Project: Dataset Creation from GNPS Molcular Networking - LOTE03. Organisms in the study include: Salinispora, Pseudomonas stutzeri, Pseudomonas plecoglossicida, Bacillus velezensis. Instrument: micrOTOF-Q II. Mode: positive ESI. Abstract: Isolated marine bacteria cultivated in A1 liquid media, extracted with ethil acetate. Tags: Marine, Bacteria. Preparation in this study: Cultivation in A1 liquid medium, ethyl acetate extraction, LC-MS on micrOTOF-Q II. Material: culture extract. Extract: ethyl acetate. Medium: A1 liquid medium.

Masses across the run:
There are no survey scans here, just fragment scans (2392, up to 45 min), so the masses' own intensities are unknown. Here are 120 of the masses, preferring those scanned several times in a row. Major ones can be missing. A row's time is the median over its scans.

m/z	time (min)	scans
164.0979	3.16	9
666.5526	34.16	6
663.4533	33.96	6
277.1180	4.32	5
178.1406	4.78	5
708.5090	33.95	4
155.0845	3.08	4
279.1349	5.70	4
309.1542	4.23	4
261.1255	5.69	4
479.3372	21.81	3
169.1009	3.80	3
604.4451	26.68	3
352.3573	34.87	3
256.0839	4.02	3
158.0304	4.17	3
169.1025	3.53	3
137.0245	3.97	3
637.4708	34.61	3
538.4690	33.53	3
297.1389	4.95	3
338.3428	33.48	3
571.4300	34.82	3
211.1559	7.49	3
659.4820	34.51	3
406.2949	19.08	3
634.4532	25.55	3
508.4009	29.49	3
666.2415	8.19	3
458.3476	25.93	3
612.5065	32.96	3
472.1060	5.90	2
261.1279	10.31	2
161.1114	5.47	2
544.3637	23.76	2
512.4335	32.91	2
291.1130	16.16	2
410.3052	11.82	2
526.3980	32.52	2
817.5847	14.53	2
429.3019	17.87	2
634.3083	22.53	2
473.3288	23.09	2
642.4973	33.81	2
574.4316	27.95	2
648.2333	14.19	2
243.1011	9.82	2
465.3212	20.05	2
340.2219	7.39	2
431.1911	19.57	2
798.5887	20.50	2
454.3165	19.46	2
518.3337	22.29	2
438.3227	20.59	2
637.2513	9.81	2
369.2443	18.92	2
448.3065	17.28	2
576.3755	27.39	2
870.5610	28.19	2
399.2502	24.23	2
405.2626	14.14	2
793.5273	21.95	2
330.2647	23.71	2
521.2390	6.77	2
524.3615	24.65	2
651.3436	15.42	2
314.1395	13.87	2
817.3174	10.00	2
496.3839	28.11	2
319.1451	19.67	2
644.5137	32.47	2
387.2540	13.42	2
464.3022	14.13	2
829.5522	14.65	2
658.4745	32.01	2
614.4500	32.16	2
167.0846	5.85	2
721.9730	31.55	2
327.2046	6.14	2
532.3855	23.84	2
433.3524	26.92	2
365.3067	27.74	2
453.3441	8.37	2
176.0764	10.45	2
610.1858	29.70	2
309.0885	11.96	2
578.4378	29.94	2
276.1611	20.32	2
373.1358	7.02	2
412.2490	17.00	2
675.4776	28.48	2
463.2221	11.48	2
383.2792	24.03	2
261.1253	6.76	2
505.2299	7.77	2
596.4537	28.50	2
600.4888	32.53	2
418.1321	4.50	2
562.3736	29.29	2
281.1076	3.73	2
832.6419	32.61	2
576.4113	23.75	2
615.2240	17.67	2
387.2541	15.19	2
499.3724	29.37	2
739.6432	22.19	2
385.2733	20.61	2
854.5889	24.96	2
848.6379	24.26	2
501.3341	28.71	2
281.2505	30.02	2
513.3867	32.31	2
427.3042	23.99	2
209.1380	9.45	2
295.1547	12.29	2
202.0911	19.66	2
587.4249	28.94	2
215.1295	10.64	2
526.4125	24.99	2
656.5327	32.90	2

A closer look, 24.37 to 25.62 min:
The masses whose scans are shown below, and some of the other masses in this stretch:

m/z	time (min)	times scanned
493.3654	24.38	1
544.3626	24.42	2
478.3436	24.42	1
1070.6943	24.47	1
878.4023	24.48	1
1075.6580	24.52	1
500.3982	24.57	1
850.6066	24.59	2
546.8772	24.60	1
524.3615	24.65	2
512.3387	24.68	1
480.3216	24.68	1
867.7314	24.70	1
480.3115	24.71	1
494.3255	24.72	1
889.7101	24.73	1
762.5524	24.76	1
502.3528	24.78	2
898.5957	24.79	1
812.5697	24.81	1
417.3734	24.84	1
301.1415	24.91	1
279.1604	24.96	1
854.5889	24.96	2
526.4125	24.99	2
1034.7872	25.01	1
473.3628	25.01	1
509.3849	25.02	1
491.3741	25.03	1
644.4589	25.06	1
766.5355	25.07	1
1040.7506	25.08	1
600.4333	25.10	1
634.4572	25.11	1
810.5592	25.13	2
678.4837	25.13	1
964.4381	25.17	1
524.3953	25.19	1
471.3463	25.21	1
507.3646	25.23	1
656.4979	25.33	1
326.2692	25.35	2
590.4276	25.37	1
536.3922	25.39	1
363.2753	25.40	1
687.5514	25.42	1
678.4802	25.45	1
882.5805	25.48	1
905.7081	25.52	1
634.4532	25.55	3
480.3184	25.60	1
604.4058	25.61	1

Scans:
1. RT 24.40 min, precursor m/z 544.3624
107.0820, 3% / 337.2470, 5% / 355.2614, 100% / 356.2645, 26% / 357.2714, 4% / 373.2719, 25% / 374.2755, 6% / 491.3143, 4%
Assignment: C32H50NO6+; most likely C32H46O6 as [M+NH4]+. No structure assigned. Estimated probability 0.76. Class: Steroids and steroid derivatives.

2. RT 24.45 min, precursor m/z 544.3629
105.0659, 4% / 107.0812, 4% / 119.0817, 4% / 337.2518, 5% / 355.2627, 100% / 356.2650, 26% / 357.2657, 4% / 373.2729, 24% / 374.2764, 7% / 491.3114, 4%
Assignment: C32H50NO6+; most likely C32H46O6 as [M+NH4]+. No structure assigned. Estimated probability 0.76. Class: Steroids and steroid derivatives.

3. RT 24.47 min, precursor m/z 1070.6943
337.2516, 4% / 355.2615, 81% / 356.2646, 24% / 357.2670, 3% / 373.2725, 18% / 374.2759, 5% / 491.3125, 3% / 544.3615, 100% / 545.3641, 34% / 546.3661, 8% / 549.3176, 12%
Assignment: Comes out with scan 1, and the two masses fit one molecule, C32H46O6, as [M+NH4]+ there and [2M+NH4]+ here. The ion is then C64H96NO12+.

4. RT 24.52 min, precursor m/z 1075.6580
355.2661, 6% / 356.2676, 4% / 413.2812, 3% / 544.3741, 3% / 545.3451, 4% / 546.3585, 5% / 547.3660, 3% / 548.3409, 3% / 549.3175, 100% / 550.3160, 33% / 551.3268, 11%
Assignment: Tentative composition C64H92NaO12+. Another ion of the same compound would help confirm this. Some main peaks are unassigned, so the spectrum may be mixed.

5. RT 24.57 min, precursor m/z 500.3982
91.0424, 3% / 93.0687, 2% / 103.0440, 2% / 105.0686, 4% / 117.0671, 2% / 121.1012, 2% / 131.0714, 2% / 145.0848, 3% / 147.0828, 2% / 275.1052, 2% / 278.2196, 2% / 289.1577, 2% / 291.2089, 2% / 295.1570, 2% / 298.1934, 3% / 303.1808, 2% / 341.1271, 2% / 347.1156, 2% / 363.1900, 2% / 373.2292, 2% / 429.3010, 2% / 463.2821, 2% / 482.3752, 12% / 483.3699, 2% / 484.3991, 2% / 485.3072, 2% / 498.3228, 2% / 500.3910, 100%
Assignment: Precursor loses NH3 to 483.3699. By mass alone: 131.0714 C6H11O3+, 121.1012 C9H13+. No confident formula. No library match.

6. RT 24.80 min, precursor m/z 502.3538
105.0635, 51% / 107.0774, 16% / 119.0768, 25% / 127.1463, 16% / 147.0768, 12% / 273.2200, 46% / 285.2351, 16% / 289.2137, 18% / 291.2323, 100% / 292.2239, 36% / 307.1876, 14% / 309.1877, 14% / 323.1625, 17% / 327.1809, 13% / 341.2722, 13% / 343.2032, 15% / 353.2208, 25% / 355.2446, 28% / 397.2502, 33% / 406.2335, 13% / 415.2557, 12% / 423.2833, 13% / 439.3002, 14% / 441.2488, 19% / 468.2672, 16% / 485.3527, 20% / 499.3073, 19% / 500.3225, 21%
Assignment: Tentative composition C30H48NO5+. Some main peaks are unassigned, so the spectrum may be mixed.

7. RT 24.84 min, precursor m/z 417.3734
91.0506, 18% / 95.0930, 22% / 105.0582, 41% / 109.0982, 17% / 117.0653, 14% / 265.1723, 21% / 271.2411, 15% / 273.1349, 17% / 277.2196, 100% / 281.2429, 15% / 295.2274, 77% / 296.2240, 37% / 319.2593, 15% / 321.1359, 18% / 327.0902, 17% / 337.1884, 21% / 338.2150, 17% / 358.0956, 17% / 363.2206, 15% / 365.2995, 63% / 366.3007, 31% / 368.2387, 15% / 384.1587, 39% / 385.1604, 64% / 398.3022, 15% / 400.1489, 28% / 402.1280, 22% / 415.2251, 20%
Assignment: Tentative composition C28H49O2+. Some main peaks are unassigned, so the spectrum may be mixed.

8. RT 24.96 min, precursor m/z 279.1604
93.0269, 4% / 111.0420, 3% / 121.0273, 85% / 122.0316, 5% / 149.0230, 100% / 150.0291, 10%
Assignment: Tentative composition C16H23O4+. The call may need more than this one scan. Estimated probability 0.65.

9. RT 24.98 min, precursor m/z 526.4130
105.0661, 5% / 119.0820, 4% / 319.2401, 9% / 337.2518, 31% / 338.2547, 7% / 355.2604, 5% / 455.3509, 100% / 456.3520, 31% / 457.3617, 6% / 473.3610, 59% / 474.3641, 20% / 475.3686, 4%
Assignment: C30H56NO6+; most likely C30H52O6 as [M+NH4]+. No structure assigned. Estimated probability 0.95. Class: Steroids and steroid derivatives.

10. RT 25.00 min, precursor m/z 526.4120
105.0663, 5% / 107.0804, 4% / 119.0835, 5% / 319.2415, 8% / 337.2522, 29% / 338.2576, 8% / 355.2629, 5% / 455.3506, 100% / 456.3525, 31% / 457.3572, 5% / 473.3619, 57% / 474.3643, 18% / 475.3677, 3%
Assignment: C30H56NO6+; most likely C30H52O6 as [M+NH4]+. No structure assigned. Estimated probability 0.95.

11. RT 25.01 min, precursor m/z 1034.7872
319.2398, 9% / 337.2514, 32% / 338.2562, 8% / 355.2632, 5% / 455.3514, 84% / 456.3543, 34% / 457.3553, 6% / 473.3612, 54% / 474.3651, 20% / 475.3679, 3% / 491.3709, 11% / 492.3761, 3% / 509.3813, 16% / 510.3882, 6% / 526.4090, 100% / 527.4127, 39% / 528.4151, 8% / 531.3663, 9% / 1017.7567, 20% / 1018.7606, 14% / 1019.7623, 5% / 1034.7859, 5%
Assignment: Elutes with scan 9, and together they fit one molecule, C30H52O6, as [M+NH4]+ there and [2M+NH4]+ here. The ion is then C60H108NO12+.

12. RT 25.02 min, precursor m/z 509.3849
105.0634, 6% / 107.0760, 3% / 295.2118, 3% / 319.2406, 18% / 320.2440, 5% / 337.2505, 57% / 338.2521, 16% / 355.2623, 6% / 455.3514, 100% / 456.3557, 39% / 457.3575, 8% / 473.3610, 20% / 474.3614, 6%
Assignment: Comes out with scan 9, and the two masses fit one molecule, C30H52O6, as [M+NH4]+ there and [M+H]+ here. So this ion is probably C30H53O6+.

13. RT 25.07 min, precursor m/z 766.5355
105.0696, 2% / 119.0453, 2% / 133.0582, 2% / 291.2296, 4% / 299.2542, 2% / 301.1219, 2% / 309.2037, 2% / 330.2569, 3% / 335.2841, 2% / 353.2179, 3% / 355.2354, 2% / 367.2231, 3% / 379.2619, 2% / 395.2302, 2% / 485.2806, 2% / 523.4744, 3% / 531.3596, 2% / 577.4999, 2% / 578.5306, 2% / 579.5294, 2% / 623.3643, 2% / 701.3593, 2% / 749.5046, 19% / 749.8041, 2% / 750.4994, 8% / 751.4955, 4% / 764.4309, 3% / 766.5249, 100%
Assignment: Precursor loses NH3 to 749.5046. By mass alone: 105.0696 C8H9+. No confident formula. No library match.

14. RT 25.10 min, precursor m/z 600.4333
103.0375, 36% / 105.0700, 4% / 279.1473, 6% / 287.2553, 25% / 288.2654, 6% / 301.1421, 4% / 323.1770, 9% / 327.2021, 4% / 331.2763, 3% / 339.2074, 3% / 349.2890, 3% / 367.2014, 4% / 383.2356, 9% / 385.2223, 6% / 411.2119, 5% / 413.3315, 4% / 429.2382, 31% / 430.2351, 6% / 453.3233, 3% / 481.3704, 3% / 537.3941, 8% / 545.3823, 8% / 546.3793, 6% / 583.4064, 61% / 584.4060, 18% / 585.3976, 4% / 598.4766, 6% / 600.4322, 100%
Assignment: Precursor loses NH3 to 583.4064. By mass alone: 105.0700 C8H9+. No confident formula. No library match.

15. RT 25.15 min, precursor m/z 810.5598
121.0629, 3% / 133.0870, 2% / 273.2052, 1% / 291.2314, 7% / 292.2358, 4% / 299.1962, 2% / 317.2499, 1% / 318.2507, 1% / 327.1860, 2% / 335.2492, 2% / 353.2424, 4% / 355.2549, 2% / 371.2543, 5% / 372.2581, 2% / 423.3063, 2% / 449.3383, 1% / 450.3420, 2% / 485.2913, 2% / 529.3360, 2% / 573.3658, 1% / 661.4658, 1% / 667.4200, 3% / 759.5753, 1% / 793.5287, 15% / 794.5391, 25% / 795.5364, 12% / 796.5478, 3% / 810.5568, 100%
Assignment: Precursor loses NH3 to 793.5287. Tentative composition C41H80NO14+. Estimated probability 0.89.

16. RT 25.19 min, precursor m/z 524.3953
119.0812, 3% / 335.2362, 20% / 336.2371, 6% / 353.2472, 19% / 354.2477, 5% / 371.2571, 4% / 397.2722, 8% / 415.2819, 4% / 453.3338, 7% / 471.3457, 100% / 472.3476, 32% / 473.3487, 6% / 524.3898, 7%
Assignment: Tentative composition C30H54NO6+. Estimated probability 0.84.

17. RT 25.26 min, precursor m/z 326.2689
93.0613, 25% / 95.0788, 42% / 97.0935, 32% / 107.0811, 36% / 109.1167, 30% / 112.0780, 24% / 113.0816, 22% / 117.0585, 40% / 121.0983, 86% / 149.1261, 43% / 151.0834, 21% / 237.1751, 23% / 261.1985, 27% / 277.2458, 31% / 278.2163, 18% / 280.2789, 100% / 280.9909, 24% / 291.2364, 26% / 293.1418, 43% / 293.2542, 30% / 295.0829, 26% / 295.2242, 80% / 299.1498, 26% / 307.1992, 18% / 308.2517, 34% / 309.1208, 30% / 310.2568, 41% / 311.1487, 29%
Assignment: By mass alone: 113.0816 C4H9N4+, 107.0811 C3H11N2O2+. No confident formula. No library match.

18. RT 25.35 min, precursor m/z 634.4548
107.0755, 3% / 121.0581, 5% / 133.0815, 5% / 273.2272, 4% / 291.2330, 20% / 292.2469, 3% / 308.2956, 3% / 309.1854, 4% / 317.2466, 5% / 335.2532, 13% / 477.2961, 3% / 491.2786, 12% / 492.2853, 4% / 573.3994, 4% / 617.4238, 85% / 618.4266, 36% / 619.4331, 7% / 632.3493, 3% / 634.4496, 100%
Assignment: [M+NH4]+ of C33H60O10; best candidate, uncertain: Nonoxynol-9, CCCCCCCCCc1ccc(OCCOCCOCCOCCOCCOCCOCCOCCOCCO)cc1. Estimated probability 0.51.
Possible structures for C33H60O10 [M+NH4]+ (probability):
Nonoxynol-9, CCCCCCCCCc1ccc(OCCOCCOCCOCCOCCOCCOCCOCCOCCO)cc1: 0.51
CCC(C)CCC(CC)c1ccc(OCCOCCOCCOCCOCCOCCOCCOCCOCCO)cc1: 0.08
CCC(C)CC(C)(CC)c1ccc(OCCOCCOCCOCCOCCOCCOCCOCCOCCO)cc1: 0.07
CCCCCCC(C)(C)c1ccc(OCCOCCOCCOCCOCCOCCOCCOCCOCCO)cc1: 0.03
something else: 0.31

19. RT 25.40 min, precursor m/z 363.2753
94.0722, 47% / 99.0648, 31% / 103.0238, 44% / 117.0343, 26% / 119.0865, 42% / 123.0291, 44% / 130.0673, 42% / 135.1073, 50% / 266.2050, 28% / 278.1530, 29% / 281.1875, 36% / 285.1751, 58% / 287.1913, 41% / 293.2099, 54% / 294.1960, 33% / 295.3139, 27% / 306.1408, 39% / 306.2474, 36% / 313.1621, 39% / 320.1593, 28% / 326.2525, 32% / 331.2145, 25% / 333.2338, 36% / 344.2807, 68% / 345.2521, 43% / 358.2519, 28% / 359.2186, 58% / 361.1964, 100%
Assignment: By mass alone: 119.0865 C9H11+. No confident formula. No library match.

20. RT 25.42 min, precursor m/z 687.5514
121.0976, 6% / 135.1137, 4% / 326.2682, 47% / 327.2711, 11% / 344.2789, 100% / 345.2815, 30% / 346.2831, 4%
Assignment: The ion at 344.2789 would be the monomer if this is a proton-bound dimer. Candidate ion formulas, none certain: C38H75N2O8+ 0.10. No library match.

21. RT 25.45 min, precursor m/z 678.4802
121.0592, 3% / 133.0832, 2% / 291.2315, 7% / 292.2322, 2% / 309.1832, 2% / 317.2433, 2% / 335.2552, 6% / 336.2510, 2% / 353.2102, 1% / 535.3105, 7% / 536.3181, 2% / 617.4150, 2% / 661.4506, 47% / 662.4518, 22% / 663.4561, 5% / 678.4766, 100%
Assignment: Composition C35H68NO11+; not identified further. Estimated probability 0.96.

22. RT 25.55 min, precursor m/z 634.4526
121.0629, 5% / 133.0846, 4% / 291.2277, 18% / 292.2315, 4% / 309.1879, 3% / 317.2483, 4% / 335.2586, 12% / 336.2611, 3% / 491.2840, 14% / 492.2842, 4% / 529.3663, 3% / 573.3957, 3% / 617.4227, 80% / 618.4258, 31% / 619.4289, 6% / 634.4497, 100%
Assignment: Composition C33H64NO10+; not identified further. Estimated probability 0.91.

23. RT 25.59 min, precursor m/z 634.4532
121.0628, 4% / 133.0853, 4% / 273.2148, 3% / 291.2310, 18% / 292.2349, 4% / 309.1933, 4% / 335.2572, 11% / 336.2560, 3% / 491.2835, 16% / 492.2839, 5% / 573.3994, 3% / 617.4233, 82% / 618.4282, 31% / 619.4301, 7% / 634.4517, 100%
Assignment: Precursor loses NH3 to 617.4233. [M+NH4]+ of C33H60O10; best candidate, uncertain: Nonoxynol-9, CCCCCCCCCc1ccc(OCCOCCOCCOCCOCCOCCOCCOCCOCCO)cc1. Estimated probability 0.53.
Possible structures for C33H60O10 [M+NH4]+ (probability):
Nonoxynol-9, CCCCCCCCCc1ccc(OCCOCCOCCOCCOCCOCCOCCOCCOCCO)cc1: 0.53
CCC(C)CCC(CC)c1ccc(OCCOCCOCCOCCOCCOCCOCCOCCOCCO)cc1: 0.08
CCC(C)CC(C)(CC)c1ccc(OCCOCCOCCOCCOCCOCCOCCOCCOCCO)cc1: 0.07
CCCCCCC(C)(C)c1ccc(OCCOCCOCCOCCOCCOCCOCCOCCOCCO)cc1: 0.03
something else: 0.29

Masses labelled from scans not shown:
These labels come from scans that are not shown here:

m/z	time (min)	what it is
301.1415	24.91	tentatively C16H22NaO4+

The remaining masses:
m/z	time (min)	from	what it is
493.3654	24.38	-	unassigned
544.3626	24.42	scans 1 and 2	probably C32H46O6 [M+NH4]+
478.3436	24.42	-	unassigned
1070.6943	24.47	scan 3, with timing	probably [2M+NH4]+ of the molecule that gives 544.3626 (C32H46O6)
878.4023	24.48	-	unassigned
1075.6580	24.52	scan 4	tentatively C64H92NaO12+ (the spectrum may be mixed)
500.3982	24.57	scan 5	unassigned
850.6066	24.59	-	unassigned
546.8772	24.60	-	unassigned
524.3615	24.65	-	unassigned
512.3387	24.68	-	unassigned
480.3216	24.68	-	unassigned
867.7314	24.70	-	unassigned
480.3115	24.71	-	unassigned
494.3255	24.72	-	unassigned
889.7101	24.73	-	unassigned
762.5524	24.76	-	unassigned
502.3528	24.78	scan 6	tentatively C30H48NO5+ (the spectrum may be mixed)
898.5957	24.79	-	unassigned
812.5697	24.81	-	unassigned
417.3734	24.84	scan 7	tentatively C28H49O2+ (the spectrum may be mixed)
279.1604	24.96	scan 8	tentatively C16H23O4+
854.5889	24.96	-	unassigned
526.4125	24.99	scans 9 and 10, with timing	probably [M+NH4]+ of the molecule that gives 509.3849 (C30H52O6)
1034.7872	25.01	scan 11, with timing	probably [2M+NH4]+ of the molecule that gives 509.3849 (C30H52O6)
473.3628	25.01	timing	probably [M+H-2H2O]+ of the molecule that gives 509.3849 (C30H52O6)
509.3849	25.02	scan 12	probably C30H52O6 [M+H]+
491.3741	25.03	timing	probably [M+H-H2O]+ of the molecule that gives 509.3849 (C30H52O6)
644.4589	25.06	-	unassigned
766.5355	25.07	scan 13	unassigned
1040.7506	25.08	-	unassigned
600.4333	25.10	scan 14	unassigned
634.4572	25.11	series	likely a PEG-type polymer or detergent, one of a series 44.026 Da apart in neutral mass
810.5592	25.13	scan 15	tentatively C41H80NO14+
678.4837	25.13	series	likely a PEG-type polymer or detergent, one of a series 44.026 Da apart in neutral mass
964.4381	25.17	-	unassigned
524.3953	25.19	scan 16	tentatively C30H54NO6+
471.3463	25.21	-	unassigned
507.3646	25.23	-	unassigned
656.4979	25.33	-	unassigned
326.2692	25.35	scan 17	unassigned
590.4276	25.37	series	likely a PEG-type polymer or detergent, one of a series 44.026 Da apart in neutral mass
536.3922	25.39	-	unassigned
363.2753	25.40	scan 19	unassigned
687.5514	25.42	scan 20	unassigned
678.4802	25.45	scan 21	C35H68NO11+, in a PEG-type series, so probably a contaminant
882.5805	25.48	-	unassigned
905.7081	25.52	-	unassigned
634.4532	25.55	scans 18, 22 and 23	tentatively Nonoxynol-9, C33H60O10 [M+NH4]+, usually a lab contaminant
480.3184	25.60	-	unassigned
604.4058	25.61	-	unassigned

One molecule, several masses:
- At 24.42 min, 2 masses probably come from one molecule, C32H46O6: 544.3626 [M+NH4]+ and 1070.6943 [2M+NH4]+.
- At 25.02 min, 5 masses probably come from one molecule, C30H52O6: 509.3849 [M+H]+, 526.4125 [M+NH4]+, 491.3741 [M+H-H2O]+, 473.3628 [M+H-2H2O]+ and 1034.7872 [2M+NH4]+.